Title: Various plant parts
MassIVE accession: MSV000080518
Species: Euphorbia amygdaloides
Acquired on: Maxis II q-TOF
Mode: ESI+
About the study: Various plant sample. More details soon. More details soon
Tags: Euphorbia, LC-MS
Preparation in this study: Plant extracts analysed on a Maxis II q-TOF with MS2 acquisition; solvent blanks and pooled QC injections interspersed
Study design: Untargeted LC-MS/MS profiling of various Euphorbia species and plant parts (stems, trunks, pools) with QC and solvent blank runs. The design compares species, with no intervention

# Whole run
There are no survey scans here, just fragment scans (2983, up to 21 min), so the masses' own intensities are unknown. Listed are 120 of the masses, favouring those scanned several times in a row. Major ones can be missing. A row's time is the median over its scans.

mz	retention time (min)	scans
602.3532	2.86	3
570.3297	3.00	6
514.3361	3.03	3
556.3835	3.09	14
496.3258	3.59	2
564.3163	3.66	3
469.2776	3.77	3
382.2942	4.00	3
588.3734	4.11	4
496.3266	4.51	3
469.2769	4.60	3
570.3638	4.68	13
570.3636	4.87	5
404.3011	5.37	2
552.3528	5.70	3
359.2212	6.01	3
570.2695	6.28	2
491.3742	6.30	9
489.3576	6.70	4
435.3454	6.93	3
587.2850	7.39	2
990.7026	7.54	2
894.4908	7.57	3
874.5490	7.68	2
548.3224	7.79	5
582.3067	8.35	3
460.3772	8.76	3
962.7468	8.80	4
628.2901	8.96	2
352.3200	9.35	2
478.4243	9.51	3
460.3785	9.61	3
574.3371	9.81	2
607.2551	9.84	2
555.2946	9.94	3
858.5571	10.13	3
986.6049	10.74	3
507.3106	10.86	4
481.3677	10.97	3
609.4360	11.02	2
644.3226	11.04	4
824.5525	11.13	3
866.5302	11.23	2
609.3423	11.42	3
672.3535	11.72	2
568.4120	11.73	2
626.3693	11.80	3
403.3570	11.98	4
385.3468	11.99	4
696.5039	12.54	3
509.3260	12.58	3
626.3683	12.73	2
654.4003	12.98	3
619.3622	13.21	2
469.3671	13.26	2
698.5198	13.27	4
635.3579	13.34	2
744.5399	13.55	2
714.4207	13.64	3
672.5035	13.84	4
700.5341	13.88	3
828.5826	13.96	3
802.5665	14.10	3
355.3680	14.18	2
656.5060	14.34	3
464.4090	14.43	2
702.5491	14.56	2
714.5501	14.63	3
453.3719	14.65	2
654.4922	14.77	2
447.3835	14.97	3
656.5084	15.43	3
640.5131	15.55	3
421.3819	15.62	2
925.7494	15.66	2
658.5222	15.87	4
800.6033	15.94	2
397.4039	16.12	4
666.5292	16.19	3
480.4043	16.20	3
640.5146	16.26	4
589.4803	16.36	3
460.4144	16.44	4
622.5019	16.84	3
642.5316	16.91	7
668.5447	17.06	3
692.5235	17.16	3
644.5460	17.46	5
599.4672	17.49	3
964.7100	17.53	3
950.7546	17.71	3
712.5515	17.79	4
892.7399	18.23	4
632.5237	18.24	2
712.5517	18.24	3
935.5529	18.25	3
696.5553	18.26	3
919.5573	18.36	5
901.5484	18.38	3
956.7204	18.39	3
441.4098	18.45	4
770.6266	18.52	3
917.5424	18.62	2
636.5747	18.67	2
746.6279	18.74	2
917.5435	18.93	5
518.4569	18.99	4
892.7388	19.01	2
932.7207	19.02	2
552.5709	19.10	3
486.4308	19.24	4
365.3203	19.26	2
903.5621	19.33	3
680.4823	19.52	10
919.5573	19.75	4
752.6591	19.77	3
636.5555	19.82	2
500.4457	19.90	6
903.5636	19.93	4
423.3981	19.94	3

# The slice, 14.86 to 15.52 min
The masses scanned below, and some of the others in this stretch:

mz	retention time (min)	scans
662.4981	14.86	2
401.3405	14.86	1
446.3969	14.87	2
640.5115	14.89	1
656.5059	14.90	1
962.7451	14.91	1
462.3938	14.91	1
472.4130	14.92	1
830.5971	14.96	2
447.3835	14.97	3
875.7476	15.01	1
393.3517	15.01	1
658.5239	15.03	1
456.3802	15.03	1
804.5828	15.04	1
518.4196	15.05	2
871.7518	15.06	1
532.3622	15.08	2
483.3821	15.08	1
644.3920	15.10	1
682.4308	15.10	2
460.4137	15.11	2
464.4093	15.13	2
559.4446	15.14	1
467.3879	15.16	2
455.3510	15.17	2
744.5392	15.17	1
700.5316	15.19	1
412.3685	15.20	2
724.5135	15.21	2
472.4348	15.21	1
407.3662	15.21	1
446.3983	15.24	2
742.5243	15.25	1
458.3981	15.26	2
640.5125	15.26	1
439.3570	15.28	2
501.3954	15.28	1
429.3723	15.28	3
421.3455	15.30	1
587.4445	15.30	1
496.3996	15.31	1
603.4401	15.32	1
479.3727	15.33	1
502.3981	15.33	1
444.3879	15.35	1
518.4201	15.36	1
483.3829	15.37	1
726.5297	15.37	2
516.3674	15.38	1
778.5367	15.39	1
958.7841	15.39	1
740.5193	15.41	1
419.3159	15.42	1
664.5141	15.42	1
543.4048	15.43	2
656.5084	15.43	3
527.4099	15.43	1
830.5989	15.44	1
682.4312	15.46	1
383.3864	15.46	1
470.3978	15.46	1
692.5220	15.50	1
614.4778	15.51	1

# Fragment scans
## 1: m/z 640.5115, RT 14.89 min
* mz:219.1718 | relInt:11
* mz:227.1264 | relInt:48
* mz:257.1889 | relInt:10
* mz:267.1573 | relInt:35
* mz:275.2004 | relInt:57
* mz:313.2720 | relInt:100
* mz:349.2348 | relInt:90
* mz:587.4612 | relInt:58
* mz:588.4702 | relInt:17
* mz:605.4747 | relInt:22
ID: Tentative composition C37H70NO7+.
Fragment ions:
227.1264: C12H19O4+
257.1889: C18H25O+
267.1573: C15H23O4+
313.2720: C19H37O3+
349.2348: C21H33O4+
587.4612: C37H63O5+ loss of 2 H2O + NH3
588.4702: C37H64O5+•
605.4747: C37H65O6+ loss of H2O + NH3

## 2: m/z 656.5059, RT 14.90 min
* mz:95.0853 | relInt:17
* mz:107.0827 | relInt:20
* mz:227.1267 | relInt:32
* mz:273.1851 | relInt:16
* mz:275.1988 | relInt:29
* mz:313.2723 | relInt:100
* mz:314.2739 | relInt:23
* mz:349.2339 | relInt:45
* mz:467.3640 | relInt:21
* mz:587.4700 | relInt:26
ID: Tentative composition C37H70NO8+. This scan alone may not settle the call.
Fragment ions:
95.0853: C7H11+
227.1267: C12H19O4+
275.1988: C18H27O2+
313.2723: C19H37O3+
349.2339: C21H33O4+

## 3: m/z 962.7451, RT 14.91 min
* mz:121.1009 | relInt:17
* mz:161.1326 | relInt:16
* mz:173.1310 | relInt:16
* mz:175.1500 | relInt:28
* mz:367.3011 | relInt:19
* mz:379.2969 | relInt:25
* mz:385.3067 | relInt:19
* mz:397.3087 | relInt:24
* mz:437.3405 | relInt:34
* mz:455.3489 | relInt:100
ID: [2M+NH4]+ of C30H48O4; a weak lead is Hederagenin, CC1(C)CCC2(C(=O)O)CCC3(C)C(=CCC4C5(C)CCC(O)C(C)(CO)C5CCC43C)C2C1 or something close to it. Another ion of the same compound would help confirm this.
Fragment ions:
173.1310: C13H17+
379.2969: C27H39O+
385.3067: C26H41O2+
397.3087: C27H41O2+
437.3405: C30H45O2+
455.3489: C30H47O3+

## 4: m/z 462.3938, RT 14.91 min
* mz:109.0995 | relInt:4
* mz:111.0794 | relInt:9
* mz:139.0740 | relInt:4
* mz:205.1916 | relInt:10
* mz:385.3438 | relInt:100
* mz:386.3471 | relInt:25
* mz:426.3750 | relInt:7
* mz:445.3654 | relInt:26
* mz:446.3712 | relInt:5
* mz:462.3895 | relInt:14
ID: C29H52NO3+; most likely C29H48O3 as [M+NH4]+. No structure assigned.
Fragment ions:
111.0794: C7H11O+
385.3438: C27H45O+ loss of C2H7NO2
445.3654: C29H49O3+ loss of NH3
462.3895: C29H52NO3+ (precursor)

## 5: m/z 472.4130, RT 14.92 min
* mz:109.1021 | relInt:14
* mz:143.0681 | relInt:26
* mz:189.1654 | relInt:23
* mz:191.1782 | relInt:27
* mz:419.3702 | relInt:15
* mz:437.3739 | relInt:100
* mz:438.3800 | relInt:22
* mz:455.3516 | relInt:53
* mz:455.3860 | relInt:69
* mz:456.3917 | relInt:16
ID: Tentative composition C31H54NO2+.
Fragment ions:
191.1782: C14H23+
437.3739: C31H49O+ loss of H2O + NH3
455.3860: C31H51O2+ loss of NH3

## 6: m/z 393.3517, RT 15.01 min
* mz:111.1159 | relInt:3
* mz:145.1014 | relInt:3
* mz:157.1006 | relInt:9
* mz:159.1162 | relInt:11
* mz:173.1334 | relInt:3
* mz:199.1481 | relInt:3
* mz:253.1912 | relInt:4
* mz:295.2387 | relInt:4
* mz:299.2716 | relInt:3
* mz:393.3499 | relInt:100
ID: Tentative composition C29H45+. This scan alone may not settle the call.
Fragment ions:
111.1159: C8H15+
145.1014: C11H13+
157.1006: C12H13+
159.1162: C12H15+
299.2716: C22H35+ loss of C7H10
393.3499: C29H45+ (precursor)

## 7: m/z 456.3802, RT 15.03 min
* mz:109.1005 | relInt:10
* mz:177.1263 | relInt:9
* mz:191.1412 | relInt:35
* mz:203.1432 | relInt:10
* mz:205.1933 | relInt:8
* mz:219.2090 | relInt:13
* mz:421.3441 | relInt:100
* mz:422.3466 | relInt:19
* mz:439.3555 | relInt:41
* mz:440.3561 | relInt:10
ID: C30H50NO2+; most likely C30H46O2 as [M+NH4]+. No structure assigned.
Fragment ions:
109.1005: C8H13+
177.1263: C12H17O+
191.1412: C13H19O+
205.1933: C15H25+
219.2090: C16H27+
421.3441: C30H45O+ loss of H2O + NH3
439.3555: C30H47O2+ loss of NH3

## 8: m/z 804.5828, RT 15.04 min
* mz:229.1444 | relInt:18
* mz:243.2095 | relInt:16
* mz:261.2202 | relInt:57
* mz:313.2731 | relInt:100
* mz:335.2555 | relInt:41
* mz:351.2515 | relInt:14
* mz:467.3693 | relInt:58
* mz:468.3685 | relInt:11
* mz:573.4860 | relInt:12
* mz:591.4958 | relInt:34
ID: No confident match or formula.

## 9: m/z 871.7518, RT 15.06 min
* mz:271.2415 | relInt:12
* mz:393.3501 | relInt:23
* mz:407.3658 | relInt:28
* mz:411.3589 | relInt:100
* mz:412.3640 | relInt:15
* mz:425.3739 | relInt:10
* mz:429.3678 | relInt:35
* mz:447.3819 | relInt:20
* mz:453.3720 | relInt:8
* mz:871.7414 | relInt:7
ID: Tentative composition C59H99O4+.
Fragment ions:
271.2415: C20H31+
393.3501: C29H45+
407.3658: C30H47+
411.3589: C29H47O+
425.3739: C30H49O+
447.3819: C29H51O3+
453.3720: C31H49O2+
871.7414: C59H99O4+ (precursor)

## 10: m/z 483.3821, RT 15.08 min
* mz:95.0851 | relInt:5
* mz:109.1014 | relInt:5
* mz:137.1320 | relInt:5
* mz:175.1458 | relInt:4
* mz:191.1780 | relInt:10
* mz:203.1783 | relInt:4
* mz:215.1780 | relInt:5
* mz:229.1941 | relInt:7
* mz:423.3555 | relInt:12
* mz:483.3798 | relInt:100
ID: Composition C32H51O3+; not identified further. Class: Prenol lipids.
Fragment ions:
95.0851: C7H11+
109.1014: C8H13+
137.1320: C10H17+
191.1780: C14H23+
203.1783: C15H23+
215.1780: C16H23+
229.1941: C17H25+
483.3798: C32H51O3+ (precursor)

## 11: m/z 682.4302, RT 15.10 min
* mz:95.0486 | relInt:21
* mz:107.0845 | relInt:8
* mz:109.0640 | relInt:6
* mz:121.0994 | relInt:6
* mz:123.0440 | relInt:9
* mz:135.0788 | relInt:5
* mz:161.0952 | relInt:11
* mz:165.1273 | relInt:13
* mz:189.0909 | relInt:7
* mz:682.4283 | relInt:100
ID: By mass alone: 123.0440 C7H7O2+, 107.0845 C8H11+, 95.0486 C6H7O+.

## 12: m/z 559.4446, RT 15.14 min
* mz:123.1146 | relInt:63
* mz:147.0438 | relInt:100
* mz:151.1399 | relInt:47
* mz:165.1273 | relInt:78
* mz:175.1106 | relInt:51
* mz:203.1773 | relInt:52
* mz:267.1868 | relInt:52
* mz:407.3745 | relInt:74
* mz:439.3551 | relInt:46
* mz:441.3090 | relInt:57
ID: Tentative composition C34H59N2O4+. Another ion of the same compound would help confirm this.

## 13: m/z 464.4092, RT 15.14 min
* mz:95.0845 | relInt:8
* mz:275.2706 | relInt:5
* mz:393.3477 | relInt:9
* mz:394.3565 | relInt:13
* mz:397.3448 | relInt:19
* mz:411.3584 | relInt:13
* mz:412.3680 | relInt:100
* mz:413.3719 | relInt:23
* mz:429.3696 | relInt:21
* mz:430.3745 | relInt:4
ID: C29H54NO3+; most likely C29H50O3 as [M+NH4]+. No structure assigned.
Fragment ions:
95.0845: C7H11+
275.2706: C20H35+
393.3477: C29H45+
394.3565: C29H46+•
397.3448: C28H45O+
411.3584: C29H47O+ loss of 2 H2O + NH3
412.3680: C29H48O+•
429.3696: C29H49O2+ loss of H2O + NH3

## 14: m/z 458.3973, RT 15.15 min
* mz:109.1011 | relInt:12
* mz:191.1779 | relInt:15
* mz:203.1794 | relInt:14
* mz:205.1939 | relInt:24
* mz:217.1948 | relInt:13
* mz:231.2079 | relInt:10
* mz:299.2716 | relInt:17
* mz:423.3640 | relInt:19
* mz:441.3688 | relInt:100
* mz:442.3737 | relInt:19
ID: C30H52NO2+; most likely C30H48O2 as [M+NH4]+. No structure assigned. This scan alone may not settle the call.
Fragment ions:
109.1011: C8H13+
191.1779: C14H23+
205.1939: C15H25+
217.1948: C16H25+
299.2716: C22H35+
441.3688: C30H49O2+ loss of NH3

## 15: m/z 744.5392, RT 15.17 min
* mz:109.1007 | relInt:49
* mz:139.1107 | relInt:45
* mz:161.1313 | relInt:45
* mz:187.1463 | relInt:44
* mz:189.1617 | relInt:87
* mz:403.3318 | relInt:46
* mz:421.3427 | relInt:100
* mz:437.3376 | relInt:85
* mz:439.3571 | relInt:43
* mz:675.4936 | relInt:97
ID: By mass alone: 109.1007 C8H13+.

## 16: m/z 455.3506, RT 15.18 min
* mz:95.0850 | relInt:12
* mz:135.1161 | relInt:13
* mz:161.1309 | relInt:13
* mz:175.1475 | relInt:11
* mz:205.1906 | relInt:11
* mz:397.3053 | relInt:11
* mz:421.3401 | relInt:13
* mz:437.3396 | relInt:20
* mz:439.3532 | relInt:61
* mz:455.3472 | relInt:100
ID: Composition C30H47O3+; not identified further.

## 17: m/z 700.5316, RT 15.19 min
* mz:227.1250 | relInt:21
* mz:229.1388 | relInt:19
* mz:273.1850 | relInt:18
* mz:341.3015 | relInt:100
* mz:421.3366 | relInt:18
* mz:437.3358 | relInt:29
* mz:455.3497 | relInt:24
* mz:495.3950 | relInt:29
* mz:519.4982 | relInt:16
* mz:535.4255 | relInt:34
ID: No annotation.

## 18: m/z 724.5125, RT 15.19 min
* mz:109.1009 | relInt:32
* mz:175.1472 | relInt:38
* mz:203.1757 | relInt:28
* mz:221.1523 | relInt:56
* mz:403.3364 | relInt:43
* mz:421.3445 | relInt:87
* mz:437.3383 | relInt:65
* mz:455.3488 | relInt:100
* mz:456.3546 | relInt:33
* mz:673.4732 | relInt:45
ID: Tentative composition C44H70NO7+.
Fragment ions:
109.1009: C8H13+
175.1472: C13H19+
221.1523: C14H21O2+
421.3445: C30H45O+
437.3383: C30H45O2+
455.3488: C30H47O3+

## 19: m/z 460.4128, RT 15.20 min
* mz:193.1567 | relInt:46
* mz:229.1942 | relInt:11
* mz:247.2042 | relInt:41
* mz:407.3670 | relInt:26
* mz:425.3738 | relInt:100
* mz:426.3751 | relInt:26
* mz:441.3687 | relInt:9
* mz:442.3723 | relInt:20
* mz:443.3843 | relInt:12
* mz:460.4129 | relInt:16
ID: Tentative composition C30H54NO2+.
Fragment ions:
193.1567: C13H21O+
229.1942: C17H25+
247.2042: C17H27O+
425.3738: C30H49O+ loss of H2O + NH3
443.3843: C30H51O2+ loss of NH3
460.4129: C30H54NO2+ (precursor)

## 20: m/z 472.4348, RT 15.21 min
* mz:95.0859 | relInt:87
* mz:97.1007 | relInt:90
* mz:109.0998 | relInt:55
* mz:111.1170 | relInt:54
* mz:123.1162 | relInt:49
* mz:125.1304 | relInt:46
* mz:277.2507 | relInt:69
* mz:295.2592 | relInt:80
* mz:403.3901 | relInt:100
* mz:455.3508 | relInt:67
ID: By mass alone: 123.1162 C9H15+, 111.1170 C8H15+, 109.0998 C8H13+, 97.1007 C7H13+.

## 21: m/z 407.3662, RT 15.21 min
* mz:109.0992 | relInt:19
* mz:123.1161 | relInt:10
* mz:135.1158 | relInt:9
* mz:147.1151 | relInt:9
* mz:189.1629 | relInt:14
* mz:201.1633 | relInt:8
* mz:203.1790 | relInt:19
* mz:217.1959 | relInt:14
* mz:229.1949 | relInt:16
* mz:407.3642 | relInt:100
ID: Composition C30H47+; not identified further.
Structure candidates for C30H50O2 [M+H-2H2O]+, most likely first:
Betulin, C=C(C)C1CCC2(CO)CCC3(C)C(CCC4C5(C)CCC(O)C(C)(C)C5CCC43C)C12 13%
not listed 87%
Fragment ions:
123.1161: C9H15+
135.1158: C10H15+
147.1151: C11H15+
189.1629: C14H21+
201.1633: C15H21+
203.1790: C15H23+
229.1949: C17H25+
407.3642: C30H47+ (precursor)

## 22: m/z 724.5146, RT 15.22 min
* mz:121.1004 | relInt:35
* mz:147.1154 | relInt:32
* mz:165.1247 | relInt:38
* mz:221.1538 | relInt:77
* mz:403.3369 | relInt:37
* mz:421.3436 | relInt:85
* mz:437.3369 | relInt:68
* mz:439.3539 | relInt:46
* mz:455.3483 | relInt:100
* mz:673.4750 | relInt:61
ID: Tentative composition C44H70NO7+.

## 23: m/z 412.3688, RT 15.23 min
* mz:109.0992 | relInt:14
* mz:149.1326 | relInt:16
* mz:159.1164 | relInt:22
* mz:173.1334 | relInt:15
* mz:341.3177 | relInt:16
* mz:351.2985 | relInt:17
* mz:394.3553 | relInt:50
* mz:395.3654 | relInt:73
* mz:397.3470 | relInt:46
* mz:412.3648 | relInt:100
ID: By mass alone: 159.1164 C12H15+.

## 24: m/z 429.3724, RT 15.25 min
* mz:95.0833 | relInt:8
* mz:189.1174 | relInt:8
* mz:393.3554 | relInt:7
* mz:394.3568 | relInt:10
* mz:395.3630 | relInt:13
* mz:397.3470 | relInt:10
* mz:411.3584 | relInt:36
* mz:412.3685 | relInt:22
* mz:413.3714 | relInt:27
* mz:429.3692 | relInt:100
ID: Tentative composition C29H49O2+. This scan alone may not settle the call.

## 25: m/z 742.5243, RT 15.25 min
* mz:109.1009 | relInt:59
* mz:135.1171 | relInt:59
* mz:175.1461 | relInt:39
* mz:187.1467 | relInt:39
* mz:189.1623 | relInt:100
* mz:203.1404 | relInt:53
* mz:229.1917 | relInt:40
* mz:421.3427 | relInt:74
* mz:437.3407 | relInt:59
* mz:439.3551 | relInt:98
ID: Tentative composition C44H72NO8+.
Fragment ions:
109.1009: C8H13+
187.1467: C14H19+
189.1623: C14H21+
421.3427: C30H45O+
437.3407: C30H45O2+
439.3551: C30H47O2+

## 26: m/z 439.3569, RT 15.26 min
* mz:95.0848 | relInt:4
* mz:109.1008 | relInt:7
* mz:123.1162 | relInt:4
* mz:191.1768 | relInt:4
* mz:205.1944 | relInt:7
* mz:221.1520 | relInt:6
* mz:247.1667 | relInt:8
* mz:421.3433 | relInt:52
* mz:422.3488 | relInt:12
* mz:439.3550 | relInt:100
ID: Composition C30H47O2+; not identified further.
Fragment ions:
95.0848: C7H11+
109.1008: C8H13+
123.1162: C9H15+
205.1944: C15H25+
221.1520: C14H21O2+
247.1667: C16H23O2+
421.3433: C30H45O+ loss of H2O
439.3550: C30H47O2+ (precursor)

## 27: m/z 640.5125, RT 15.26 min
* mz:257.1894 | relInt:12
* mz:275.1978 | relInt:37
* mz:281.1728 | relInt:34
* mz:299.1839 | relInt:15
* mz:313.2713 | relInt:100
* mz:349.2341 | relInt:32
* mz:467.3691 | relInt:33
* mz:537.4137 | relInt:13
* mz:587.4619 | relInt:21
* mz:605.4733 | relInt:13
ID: Tentative composition C37H70NO7+.
Fragment ions:
257.1894: C18H25O+
275.1978: C18H27O2+
281.1728: C16H25O4+
299.1839: C16H27O5+
313.2713: C19H37O3+
349.2341: C21H33O4+
467.3691: C28H51O5+
537.4137: C32H57O6+
587.4619: C37H63O5+ loss of 2 H2O + NH3
605.4733: C37H65O6+ loss of H2O + NH3

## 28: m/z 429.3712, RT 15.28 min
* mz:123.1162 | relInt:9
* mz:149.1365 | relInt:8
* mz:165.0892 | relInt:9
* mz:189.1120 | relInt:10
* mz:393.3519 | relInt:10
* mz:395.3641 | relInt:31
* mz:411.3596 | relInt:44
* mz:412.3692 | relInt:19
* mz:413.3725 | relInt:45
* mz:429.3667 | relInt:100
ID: Mass differences fit H2O to 411.3596. By mass alone: 123.1162 C9H15+.

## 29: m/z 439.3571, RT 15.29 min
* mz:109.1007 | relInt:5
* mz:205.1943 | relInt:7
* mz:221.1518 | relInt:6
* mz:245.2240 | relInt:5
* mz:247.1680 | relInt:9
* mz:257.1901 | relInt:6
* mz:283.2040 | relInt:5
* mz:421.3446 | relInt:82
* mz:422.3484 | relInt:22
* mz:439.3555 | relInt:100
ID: Composition C30H47O2+; not identified further.
Fragment ions:
109.1007: C8H13+
205.1943: C15H25+
221.1518: C14H21O2+
245.2240: C18H29+
247.1680: C16H23O2+
283.2040: C20H27O+
421.3446: C30H45O+ loss of H2O
439.3555: C30H47O2+ (precursor)

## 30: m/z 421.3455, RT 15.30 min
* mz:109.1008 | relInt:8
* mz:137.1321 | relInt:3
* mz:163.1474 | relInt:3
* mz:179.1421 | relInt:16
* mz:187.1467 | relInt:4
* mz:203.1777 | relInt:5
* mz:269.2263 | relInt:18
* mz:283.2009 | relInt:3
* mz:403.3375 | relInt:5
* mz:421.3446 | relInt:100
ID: Composition C30H45O+; not identified further.
Fragment ions:
109.1008: C8H13+
137.1321: C10H17+
163.1474: C12H19+
179.1421: C12H19O+
187.1467: C14H19+
203.1777: C15H23+
421.3446: C30H45O+ (precursor)

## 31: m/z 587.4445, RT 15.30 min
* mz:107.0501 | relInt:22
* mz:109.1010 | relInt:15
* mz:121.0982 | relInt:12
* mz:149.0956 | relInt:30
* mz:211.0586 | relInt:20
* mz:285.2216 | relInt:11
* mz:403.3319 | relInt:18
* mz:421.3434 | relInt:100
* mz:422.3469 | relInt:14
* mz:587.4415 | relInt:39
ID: Tentative composition C40H59O3+.
Fragment ions:
109.1010: C8H13+
149.0956: C10H13O+
403.3319: C30H43+
421.3434: C30H45O+
587.4415: C40H59O3+ (precursor)

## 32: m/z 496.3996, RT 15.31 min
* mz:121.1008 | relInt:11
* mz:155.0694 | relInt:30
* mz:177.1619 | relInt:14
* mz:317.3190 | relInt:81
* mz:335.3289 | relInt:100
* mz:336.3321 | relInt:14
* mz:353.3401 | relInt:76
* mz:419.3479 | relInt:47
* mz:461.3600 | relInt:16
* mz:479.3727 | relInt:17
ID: Composition C29H54NO5+; not identified further.
Fragment ions:
155.0694: C8H11O3+
177.1619: C13H21+
317.3190: C23H41+
335.3289: C23H43O+
353.3401: C23H45O2+
419.3479: C27H47O3+ loss of C2H7NO2
461.3600: C29H49O4+ loss of H2O + NH3
479.3727: C29H51O5+ loss of NH3

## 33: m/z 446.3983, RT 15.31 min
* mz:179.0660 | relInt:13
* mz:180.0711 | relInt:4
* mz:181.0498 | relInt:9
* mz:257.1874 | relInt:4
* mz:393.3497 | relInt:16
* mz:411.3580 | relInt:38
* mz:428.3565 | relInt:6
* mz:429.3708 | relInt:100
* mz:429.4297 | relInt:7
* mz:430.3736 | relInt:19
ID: Composition C29H52NO2+; not identified further. Class: Steroids and steroid derivatives.
Fragment ions:
393.3497: C29H45+ loss of 2 H2O + NH3
411.3580: C29H47O+ loss of H2O + NH3
429.3708: C29H49O2+ loss of NH3

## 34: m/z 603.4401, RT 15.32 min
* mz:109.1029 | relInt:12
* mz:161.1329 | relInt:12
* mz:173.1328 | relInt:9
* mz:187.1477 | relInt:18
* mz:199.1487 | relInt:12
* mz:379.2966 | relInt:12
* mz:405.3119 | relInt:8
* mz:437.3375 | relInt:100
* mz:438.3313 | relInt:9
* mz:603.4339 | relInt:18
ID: Tentative composition C40H59O4+.
Fragment ions:
187.1477: C14H19+
379.2966: C27H39O+
405.3119: C29H41O+
437.3375: C30H45O2+
603.4339: C40H59O4+ (precursor)

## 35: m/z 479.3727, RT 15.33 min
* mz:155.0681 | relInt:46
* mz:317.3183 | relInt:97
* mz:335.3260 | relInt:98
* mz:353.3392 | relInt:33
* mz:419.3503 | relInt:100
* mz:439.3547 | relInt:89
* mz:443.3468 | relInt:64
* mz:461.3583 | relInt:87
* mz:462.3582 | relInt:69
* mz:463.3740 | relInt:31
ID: Composition C29H51O5+; not identified further. Another ion of the same compound would help confirm this.

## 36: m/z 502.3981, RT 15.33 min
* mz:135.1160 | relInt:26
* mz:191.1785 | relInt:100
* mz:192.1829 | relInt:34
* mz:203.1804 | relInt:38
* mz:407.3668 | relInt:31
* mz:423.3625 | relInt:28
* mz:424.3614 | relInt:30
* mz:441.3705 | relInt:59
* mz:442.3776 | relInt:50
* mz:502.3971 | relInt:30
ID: Tentative composition C32H53O4+. The selected precursor is its M+1 isotope peak.

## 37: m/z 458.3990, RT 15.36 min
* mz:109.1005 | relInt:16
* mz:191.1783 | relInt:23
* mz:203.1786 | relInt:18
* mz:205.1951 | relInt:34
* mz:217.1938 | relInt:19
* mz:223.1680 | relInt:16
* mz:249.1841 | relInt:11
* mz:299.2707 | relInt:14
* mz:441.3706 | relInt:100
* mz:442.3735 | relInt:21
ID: Composition C30H52NO2+; not identified further.
Fragment ions:
109.1005: C8H13+
191.1783: C14H23+
203.1786: C15H23+
217.1938: C16H25+
223.1680: C14H23O2+
249.1841: C16H25O2+
299.2707: C22H35+
441.3706: C30H49O2+ loss of NH3

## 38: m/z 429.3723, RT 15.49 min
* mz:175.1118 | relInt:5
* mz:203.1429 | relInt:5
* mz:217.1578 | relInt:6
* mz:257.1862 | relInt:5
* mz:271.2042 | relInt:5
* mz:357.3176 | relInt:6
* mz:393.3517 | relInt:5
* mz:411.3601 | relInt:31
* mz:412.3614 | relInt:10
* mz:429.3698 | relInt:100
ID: C29H49O2+; most likely C29H48O2 as [M+H]+. No structure assigned. This scan alone may not settle the call.
Structure candidates for C29H48O2 [M+H]+, most likely first:
6alpha-hydroxystigmast-4-en-3-one, CCC(CCC(C)C1CCC2C3CC(O)C4=CC(=O)CCC4(C)C3CCC12C)C(C)C 31%
CCC(CCC(C)C1CCC2C3C(=O)C=C4CC(O)CCC4(C)C3CCC12C)C(C)C 18%
1alpha-Hydroxyvitamin D5, C=C1C(=CC=C2CCCC3(C)C2CCC3C(C)CCC(CC)C(C)C)CC(O)CC1O 6%
not listed 45%
Fragment ions:
175.1118: C12H15O+
203.1429: C14H19O+
217.1578: C15H21O+
271.2042: C19H27O+
411.3601: C29H47O+ loss of H2O
429.3698: C29H49O2+ (precursor)

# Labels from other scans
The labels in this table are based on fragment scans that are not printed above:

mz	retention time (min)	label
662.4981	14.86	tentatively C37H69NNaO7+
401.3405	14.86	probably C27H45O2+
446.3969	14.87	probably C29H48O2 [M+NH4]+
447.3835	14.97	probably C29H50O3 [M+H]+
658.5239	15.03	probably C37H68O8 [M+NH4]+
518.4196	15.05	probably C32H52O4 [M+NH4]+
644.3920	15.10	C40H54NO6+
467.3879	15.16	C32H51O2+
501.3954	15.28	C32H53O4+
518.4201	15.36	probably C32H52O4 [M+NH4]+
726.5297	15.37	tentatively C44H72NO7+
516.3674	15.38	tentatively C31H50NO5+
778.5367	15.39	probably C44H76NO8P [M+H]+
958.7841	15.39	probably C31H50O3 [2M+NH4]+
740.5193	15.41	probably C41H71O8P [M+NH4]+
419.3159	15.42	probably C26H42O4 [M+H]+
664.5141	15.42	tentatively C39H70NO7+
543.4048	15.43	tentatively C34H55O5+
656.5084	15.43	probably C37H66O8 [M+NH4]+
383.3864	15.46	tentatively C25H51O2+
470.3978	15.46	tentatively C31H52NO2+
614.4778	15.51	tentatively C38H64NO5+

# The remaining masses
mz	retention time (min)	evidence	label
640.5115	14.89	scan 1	tentatively C37H70NO7+
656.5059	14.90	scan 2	tentatively C37H70NO8+
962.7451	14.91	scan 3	tentatively Hederagenin or an isomer, C30H48O4 [2M+NH4]+
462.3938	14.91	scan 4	probably C29H48O3 [M+NH4]+
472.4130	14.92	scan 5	tentatively C31H54NO2+
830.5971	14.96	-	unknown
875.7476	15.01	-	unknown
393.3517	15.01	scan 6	tentatively C29H45+
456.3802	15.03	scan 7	probably C30H46O2 [M+NH4]+
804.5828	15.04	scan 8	unknown
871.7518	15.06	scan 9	tentatively C59H99O4+
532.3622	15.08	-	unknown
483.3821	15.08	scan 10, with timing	probably [M+H-H2O]+ of the molecule that gives 518.4196 (C32H52O4)
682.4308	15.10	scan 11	unknown
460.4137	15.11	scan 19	tentatively C30H54NO2+
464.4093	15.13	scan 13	probably C29H50O3 [M+NH4]+
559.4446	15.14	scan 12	tentatively C34H59N2O4+
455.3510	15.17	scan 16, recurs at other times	probably C30H47O3+ (perhaps background, or a peak's tail)
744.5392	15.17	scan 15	unknown
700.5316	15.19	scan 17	unknown
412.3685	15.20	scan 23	unknown
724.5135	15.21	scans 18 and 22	tentatively C44H70NO7+
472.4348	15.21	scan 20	unknown
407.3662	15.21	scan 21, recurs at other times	C30H47+ (perhaps background, or a peak's tail)
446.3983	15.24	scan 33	C29H52NO2+
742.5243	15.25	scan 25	tentatively C44H72NO8+
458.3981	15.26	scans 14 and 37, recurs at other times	probably C30H48O2 [M+NH4]+ (perhaps background, or a peak's tail)
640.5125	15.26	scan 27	tentatively C37H70NO7+
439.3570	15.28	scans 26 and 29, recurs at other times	C30H47O2+ (perhaps background, or a peak's tail)
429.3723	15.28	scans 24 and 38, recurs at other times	probably C29H48O2 [M+H]+ (perhaps background, or a peak's tail)
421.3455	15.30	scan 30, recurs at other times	C30H45O+ (perhaps background, or a peak's tail)
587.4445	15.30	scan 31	tentatively C40H59O3+
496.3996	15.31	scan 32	C29H54NO5+
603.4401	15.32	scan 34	tentatively C40H59O4+
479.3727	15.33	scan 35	probably C29H51O5+
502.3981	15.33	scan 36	perhaps an isotope peak of C32H53O4+
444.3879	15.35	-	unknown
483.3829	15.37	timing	probably [M+H-H2O]+ of the molecule that gives 518.4201 (C32H52O4)
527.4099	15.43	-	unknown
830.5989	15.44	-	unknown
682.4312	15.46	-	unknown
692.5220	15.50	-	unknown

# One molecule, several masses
- At 15.05 min, 2 masses probably come from one molecule, C32H52O4: 518.4196 [M+NH4]+ and 483.3821 [M+H-H2O]+.
- At 15.36 min, 2 masses probably come from one molecule, C32H52O4: 518.4201 [M+NH4]+ and 483.3829 [M+H-H2O]+.